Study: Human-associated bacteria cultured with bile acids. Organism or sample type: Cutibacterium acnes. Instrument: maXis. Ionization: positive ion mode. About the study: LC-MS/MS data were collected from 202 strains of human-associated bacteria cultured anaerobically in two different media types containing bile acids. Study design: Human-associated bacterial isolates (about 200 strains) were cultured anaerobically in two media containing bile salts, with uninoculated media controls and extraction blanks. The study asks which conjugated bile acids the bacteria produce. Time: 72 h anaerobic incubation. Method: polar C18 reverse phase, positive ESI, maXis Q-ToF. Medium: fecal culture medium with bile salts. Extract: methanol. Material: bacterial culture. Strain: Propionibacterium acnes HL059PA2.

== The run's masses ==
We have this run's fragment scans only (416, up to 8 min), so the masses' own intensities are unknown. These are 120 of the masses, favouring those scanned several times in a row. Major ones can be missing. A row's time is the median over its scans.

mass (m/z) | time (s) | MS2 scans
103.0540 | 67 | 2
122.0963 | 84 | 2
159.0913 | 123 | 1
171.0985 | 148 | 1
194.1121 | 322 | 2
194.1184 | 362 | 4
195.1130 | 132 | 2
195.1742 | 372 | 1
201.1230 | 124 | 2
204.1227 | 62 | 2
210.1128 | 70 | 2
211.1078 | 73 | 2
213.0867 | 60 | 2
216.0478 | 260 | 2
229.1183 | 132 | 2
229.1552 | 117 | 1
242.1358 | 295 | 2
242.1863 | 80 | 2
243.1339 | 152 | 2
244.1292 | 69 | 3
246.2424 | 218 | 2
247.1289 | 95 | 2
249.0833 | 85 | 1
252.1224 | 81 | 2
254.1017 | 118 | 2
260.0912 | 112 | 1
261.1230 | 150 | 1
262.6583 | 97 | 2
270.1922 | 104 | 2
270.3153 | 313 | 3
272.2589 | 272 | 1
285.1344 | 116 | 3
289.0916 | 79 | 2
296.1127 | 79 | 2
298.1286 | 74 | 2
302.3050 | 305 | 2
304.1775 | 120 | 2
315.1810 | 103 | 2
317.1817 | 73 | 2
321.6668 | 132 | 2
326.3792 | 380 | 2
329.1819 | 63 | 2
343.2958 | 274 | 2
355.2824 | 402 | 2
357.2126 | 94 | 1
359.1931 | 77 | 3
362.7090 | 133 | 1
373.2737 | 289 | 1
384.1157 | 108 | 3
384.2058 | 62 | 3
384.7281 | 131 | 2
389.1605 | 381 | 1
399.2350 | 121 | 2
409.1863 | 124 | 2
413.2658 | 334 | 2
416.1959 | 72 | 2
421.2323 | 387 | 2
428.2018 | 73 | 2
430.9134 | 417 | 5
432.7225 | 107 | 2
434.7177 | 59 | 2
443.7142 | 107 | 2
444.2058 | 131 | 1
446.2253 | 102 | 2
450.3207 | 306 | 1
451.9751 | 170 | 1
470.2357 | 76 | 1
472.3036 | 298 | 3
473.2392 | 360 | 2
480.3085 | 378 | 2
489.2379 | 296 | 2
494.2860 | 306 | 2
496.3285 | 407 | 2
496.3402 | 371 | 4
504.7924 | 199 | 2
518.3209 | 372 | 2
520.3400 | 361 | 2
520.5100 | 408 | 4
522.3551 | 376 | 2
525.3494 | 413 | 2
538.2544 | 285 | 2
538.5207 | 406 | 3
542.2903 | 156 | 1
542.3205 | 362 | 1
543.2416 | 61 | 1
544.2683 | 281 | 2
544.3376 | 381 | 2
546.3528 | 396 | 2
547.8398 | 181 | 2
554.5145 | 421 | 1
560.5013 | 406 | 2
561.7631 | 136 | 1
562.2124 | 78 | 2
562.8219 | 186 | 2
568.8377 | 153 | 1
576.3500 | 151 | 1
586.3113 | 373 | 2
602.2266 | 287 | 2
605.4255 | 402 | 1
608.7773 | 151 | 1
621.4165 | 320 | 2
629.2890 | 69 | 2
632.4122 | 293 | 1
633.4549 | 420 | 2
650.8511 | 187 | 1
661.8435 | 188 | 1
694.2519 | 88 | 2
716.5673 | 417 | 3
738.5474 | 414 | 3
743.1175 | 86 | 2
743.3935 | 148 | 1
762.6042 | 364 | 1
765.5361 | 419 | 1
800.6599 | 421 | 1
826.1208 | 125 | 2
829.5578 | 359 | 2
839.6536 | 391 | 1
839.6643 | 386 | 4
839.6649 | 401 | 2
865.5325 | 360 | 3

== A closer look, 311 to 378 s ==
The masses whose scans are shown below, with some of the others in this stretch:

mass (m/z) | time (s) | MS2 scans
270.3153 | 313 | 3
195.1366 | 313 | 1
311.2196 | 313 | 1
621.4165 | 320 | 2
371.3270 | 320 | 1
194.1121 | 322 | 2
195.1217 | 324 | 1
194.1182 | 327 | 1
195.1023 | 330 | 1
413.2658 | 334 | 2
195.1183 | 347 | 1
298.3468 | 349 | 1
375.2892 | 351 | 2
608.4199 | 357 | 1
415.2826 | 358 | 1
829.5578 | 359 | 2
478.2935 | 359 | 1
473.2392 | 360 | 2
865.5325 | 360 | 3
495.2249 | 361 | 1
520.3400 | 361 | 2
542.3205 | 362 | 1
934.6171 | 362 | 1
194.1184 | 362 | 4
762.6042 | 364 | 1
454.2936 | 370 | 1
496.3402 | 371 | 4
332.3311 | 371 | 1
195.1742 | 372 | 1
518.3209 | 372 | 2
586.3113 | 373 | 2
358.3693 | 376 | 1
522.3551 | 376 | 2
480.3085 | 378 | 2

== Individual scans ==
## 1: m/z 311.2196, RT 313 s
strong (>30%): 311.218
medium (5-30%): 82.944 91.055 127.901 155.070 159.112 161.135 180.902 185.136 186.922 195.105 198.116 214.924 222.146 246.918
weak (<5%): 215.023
Tentative composition C16H32NaO4+. Another ion of the same compound would help confirm this.

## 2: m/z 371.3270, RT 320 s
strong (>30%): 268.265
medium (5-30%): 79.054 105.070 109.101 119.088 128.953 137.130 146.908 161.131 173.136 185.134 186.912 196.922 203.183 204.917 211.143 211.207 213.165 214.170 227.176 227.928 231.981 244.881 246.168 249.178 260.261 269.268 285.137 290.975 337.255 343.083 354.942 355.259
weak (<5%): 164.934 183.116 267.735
Tentative composition C21H43N2O3+. This scan alone may not settle the call.

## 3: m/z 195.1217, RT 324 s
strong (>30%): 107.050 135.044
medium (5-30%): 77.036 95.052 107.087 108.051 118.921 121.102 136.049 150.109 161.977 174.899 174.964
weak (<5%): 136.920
Ion formula C11H16NO2+; adduct and structure open. What was isolated is the M+1 isotope of that ion. Estimated probability 0.93.

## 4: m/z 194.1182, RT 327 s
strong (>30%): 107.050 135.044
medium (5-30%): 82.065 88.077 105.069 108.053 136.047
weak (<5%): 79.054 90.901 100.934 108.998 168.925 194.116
Ion formula C11H16NO2+; adduct and structure open. This scan alone may not settle the call. Estimated probability 0.98.
Chance of each structure for C11H16NO2 [M]+:
- (4-carboxyphenyl)methyl-trimethylazanium, C[N+](C)(C)Cc1ccc(C(=O)O)cc1, p=0.24
- something else, p=0.76
Annotated peaks:
- 82.065 C5H8N+
- 135.044 C8H7O2+ (loss of C3H9N)
- 194.116 C11H16NO2+ (precursor)

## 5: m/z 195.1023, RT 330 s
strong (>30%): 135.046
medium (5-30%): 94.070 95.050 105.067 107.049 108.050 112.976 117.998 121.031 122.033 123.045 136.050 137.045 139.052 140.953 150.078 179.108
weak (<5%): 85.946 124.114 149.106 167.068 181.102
Ion formula C11H15O3+; adduct and structure open. This scan alone may not settle the call. Much of the strong signal is not assigned to this ion.

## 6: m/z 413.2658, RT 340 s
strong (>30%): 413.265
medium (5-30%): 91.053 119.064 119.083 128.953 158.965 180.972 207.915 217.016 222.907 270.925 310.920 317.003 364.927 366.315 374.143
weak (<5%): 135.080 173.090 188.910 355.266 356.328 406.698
Tentative composition C24H38NaO4+. This scan alone may not settle the call.

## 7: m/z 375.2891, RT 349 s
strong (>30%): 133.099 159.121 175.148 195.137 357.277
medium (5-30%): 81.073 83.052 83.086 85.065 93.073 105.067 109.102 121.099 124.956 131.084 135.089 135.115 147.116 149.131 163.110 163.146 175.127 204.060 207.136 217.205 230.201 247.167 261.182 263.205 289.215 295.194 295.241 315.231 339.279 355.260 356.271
Ion formula C24H39O3+; adduct and structure open. Much of the strong signal is not assigned to this ion.

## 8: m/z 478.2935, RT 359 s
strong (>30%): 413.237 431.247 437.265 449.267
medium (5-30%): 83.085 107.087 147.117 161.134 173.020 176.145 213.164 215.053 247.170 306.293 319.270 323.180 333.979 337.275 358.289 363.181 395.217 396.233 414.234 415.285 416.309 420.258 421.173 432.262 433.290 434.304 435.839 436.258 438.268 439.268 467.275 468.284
Tentative composition C23H45NO7P+. Estimated probability 0.59.
Annotated peaks:
- 83.085 C6H11+
- 147.117 C11H15+
- 173.020 C3H10O6P+
- 213.164 C16H21+
- 247.170 C16H23O2+
- 395.217 C18H36O7P+ (loss of C5H9N)
- 434.304 C22H45NO5P+ (loss of CO2)
- 437.265 C21H42O7P+ (loss of C2H3N)
- 449.267 C22H42O7P+ (loss of CH3N)

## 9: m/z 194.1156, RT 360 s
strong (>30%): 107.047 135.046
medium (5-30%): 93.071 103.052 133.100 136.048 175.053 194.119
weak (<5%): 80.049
By mass alone: 133.100 C10H13+.

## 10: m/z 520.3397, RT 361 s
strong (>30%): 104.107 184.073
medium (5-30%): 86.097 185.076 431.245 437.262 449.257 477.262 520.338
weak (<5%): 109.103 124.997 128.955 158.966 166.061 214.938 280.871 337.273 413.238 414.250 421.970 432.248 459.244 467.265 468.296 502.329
Level 3: LPC 18:2 | C26H50NO7P | [M+H]+. Double-bond position and branching are not determined.
Annotated peaks:
- 86.097 C5H12N+
- 104.107 C5H14NO+
- 184.073 C5H15NO4P+
- 337.273 C21H37O3+
- 520.338 C26H51NO7P+ (precursor)

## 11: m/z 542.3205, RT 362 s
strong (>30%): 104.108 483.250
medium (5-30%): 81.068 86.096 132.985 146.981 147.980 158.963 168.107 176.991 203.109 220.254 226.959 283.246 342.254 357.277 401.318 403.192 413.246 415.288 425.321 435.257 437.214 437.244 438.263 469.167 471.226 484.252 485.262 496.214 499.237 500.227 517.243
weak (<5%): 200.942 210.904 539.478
Elutes with scan 10, and the two masses fit one molecule, C26H50NO7P, as [M+H]+ there and [M+Na]+ here. A weak lead: LPC 18:2, C26H50NO7P, [M+Na]+. Estimated probability 0.59.
Annotated peaks:
- 86.096 C5H12N+
- 104.108 C5H14NO+
- 146.981 C2H5NaO4P+
- 147.980 C3H3NO4P+
- 401.318 C23H46O3P+
- 413.246 C22H38O5P+
- 483.250 C23H41NaO7P+ (loss of C3H9N)
- 485.262 C23H43NaO7P+ (loss of C3H7N)

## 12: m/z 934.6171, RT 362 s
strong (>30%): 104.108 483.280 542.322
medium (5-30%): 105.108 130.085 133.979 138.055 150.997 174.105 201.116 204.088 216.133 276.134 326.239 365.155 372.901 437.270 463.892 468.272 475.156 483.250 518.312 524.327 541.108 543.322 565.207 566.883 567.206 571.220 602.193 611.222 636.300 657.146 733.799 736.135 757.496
Tentative composition C50H90NNaO11P+. Another ion of the same compound would help confirm this. Estimated probability 0.72.
Annotated peaks:
- 130.085 C6H12NO2+
- 138.055 C7H8NO2+
- 524.327 C30H48NNaO3P+
- 543.322 C30H49NaO5P+

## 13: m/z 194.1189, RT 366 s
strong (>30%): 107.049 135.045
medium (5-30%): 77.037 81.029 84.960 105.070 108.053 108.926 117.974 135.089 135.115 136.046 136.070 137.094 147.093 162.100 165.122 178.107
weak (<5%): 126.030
Tentative composition C11H16NO2+. This scan alone may not settle the call. Estimated probability 0.86.
Chance of each structure:
- (4-carboxyphenyl)methyl-trimethylazanium, C[N+](C)(C)Cc1ccc(C(=O)O)cc1 as [M]+, p=0.11
- 2-phenyl-2-(trimethylazaniumyl)acetate, C[N+](C)(C)C(C(=O)[O-])c1ccccc1 as [M+H]+, p=0.03
- C[N+](C)(C)CC(=O)c1ccc(O)cc1 as [M]+ (in silico), p=0.03
- something else, p=0.83
Annotated peaks:
- 105.070 C8H9+ (loss of C3H7NO2)
- 107.049 C7H7O+ (loss of C4H9NO)
- 135.045 C8H7O2+ (loss of C3H9N)

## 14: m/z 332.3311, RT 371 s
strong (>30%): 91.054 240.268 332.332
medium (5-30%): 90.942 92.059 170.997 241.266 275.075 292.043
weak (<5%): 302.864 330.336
[M]+ of C23H42N; probably Benzyl-dimethyl-tetradecylammonium, CCCCCCCCCCCCCC[N+](C)(C)Cc1ccccc1 or a near isomer. Estimated probability 0.83. Likely class: Benzene and substituted derivatives. This scan alone may not settle the call.
Chance of each structure for C23H42N [M]+:
- Benzyl-dimethyl-tetradecylammonium, CCCCCCCCCCCCCC[N+](C)(C)Cc1ccccc1, p=0.35
- benzyl-dodecyl-methyl-propylazanium, CCCCCCCCCCCC[N+](C)(CCC)Cc1ccccc1, p=0.03
- something else, p=0.62
Annotated peaks:
- 91.054 C7H7+
- 240.268 C16H34N+ (loss of C7H8)
- 332.332 C23H42N+ (precursor)

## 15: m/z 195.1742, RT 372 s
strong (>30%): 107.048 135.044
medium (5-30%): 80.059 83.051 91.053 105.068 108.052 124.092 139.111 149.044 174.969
Ion formula C13H23O+; adduct and structure open. This scan alone may not settle the call. Much of the strong signal is not assigned to this ion.

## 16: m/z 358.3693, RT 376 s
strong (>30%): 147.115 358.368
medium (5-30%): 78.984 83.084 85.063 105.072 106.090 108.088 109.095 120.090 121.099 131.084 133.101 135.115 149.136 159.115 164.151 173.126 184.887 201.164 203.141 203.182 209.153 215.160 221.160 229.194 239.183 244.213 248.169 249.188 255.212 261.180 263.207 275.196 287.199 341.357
Tentative composition C22H48NO2+. This scan alone may not settle the call. Much of the strong signal is not assigned to this ion.

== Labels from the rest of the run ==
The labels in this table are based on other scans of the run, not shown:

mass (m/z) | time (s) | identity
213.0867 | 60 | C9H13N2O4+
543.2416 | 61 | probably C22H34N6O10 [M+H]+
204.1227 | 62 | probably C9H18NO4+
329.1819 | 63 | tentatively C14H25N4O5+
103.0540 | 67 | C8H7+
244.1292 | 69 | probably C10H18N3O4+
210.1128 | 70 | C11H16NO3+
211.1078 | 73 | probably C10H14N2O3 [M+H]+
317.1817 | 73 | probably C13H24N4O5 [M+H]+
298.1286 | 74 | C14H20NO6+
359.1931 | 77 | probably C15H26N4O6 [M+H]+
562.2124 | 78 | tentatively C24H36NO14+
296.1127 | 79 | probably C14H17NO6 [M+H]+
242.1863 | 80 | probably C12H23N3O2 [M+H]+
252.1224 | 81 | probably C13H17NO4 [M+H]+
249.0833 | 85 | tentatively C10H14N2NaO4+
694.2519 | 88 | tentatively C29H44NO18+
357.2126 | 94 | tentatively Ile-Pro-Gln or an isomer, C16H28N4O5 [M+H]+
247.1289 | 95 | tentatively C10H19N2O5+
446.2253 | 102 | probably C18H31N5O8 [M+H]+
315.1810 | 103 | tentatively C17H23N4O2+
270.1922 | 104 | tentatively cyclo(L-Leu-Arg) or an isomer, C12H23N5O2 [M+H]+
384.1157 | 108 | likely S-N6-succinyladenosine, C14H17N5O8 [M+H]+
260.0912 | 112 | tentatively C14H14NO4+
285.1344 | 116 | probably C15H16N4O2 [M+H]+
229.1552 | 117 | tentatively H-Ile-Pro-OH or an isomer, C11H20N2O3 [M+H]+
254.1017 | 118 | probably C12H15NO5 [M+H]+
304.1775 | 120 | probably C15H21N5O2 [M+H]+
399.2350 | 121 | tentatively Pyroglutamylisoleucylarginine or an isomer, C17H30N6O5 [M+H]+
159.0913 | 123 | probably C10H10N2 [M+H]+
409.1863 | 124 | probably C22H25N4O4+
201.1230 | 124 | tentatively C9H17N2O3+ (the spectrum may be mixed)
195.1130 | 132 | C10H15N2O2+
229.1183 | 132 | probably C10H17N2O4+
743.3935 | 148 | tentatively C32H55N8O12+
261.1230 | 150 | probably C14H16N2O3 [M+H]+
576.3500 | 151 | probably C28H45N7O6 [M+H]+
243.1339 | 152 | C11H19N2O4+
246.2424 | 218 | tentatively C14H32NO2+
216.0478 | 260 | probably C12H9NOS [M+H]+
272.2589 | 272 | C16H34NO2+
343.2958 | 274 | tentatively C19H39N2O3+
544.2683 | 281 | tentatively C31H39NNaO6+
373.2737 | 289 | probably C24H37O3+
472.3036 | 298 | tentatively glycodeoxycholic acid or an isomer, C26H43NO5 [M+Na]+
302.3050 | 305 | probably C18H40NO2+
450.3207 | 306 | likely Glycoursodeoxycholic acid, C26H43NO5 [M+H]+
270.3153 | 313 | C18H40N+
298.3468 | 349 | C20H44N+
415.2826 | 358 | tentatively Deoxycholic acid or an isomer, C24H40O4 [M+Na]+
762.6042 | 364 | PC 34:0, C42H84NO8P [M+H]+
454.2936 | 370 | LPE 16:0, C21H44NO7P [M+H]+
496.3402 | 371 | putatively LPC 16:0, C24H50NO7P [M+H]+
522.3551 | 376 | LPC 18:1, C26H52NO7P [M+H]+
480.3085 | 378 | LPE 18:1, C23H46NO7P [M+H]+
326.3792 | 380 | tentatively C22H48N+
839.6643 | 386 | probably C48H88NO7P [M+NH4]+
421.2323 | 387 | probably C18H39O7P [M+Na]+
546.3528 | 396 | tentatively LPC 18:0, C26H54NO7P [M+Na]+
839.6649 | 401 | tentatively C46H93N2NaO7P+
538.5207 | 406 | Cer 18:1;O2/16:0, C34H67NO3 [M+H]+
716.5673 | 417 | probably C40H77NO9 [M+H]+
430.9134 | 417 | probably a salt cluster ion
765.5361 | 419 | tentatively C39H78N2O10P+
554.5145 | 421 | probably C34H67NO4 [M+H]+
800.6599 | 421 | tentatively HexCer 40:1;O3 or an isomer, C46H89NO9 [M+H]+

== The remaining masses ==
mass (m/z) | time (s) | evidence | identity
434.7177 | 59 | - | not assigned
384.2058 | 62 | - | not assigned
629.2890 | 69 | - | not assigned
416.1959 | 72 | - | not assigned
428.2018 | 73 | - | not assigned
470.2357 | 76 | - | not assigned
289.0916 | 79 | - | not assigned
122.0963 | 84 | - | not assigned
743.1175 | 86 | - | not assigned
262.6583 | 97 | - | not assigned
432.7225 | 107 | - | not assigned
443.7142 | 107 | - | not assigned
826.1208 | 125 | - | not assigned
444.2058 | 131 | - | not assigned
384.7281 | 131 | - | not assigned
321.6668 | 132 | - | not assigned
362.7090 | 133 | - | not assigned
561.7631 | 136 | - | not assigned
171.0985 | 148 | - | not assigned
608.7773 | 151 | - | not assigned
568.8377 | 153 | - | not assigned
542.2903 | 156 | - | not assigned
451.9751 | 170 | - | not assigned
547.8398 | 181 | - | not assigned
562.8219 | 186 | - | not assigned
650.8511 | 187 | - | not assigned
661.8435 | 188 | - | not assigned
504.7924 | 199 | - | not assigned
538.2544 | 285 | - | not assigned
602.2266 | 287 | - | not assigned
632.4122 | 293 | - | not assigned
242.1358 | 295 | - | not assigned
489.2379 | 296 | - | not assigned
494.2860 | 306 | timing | probably [M+2Na-H]+ of the molecule that gives 450.3207 (likely Glycoursodeoxycholic acid)
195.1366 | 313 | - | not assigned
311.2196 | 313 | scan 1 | tentatively C16H32NaO4+
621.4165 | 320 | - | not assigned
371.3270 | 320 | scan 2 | tentatively C21H43N2O3+
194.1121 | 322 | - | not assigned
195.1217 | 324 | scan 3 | perhaps an isotope peak of C11H16NO2+
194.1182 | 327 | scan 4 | probably C11H16NO2+
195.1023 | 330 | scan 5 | probably C11H15O3+ (the spectrum may be mixed)
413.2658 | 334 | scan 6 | tentatively C24H38NaO4+
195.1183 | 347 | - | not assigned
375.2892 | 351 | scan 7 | probably C24H39O3+ (the spectrum may be mixed)
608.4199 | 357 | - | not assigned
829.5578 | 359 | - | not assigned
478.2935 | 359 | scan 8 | tentatively C23H45NO7P+
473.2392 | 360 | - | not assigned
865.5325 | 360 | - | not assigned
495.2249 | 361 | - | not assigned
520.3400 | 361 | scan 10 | LPC 18:2, C26H50NO7P [M+H]+
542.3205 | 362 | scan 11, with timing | probably [M+Na]+ of the molecule that gives 520.3400 (LPC 18:2)
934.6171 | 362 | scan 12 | tentatively C50H90NNaO11P+
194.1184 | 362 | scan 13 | tentatively C11H16NO2+
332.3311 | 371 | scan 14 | likely Benzyl-dimethyl-tetradecylammonium or an isomer, C23H42N [M]+, usually a lab contaminant
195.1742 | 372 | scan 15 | probably C13H23O+ (the spectrum may be mixed)
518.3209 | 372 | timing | probably [M+Na]+ of the molecule that gives 496.3402 (putatively LPC 16:0)
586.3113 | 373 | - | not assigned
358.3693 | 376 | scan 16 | tentatively C22H48NO2+ (the spectrum may be mixed)
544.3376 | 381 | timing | probably [M+Na]+ of the molecule that gives 522.3551 (LPC 18:1)
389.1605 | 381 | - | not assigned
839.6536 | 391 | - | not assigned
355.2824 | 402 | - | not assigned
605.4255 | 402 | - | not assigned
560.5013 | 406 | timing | probably [M+Na]+ of the molecule that gives 538.5207 (Cer 18:1;O2/16:0)
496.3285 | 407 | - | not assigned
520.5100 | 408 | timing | probably [M+H-H2O]+ of the molecule that gives 538.5207 (Cer 18:1;O2/16:0)
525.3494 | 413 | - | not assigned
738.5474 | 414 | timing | probably [M+Na]+ of the molecule that gives 716.5673 (C40H77NO9)
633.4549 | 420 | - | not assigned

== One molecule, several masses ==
- At 306 s, 2 masses probably come from one molecule, likely Glycoursodeoxycholic acid (C26H43NO5): 450.3207 [M+H]+ and 494.2860 [M+2Na-H]+.
- At 361 s, 2 masses probably come from one molecule, LPC 18:2 (C26H50NO7P): 520.3400 [M+H]+ and 542.3205 [M+Na]+.
- At 371 s, 2 masses probably come from one molecule, putatively LPC 16:0 (C24H50NO7P): 496.3402 [M+H]+ and 518.3209 [M+Na]+.
- At 376 s, 2 masses probably come from one molecule, LPC 18:1 (C26H52NO7P): 522.3551 [M+H]+ and 544.3376 [M+Na]+.
- At 406 s, 3 masses probably come from one molecule, Cer 18:1;O2/16:0 (C34H67NO3): 538.5207 [M+H]+, 560.5013 [M+Na]+ and 520.5100 [M+H-H2O]+.
- At 417 s, 2 masses probably come from one molecule, C40H77NO9: 716.5673 [M+H]+ and 738.5474 [M+Na]+.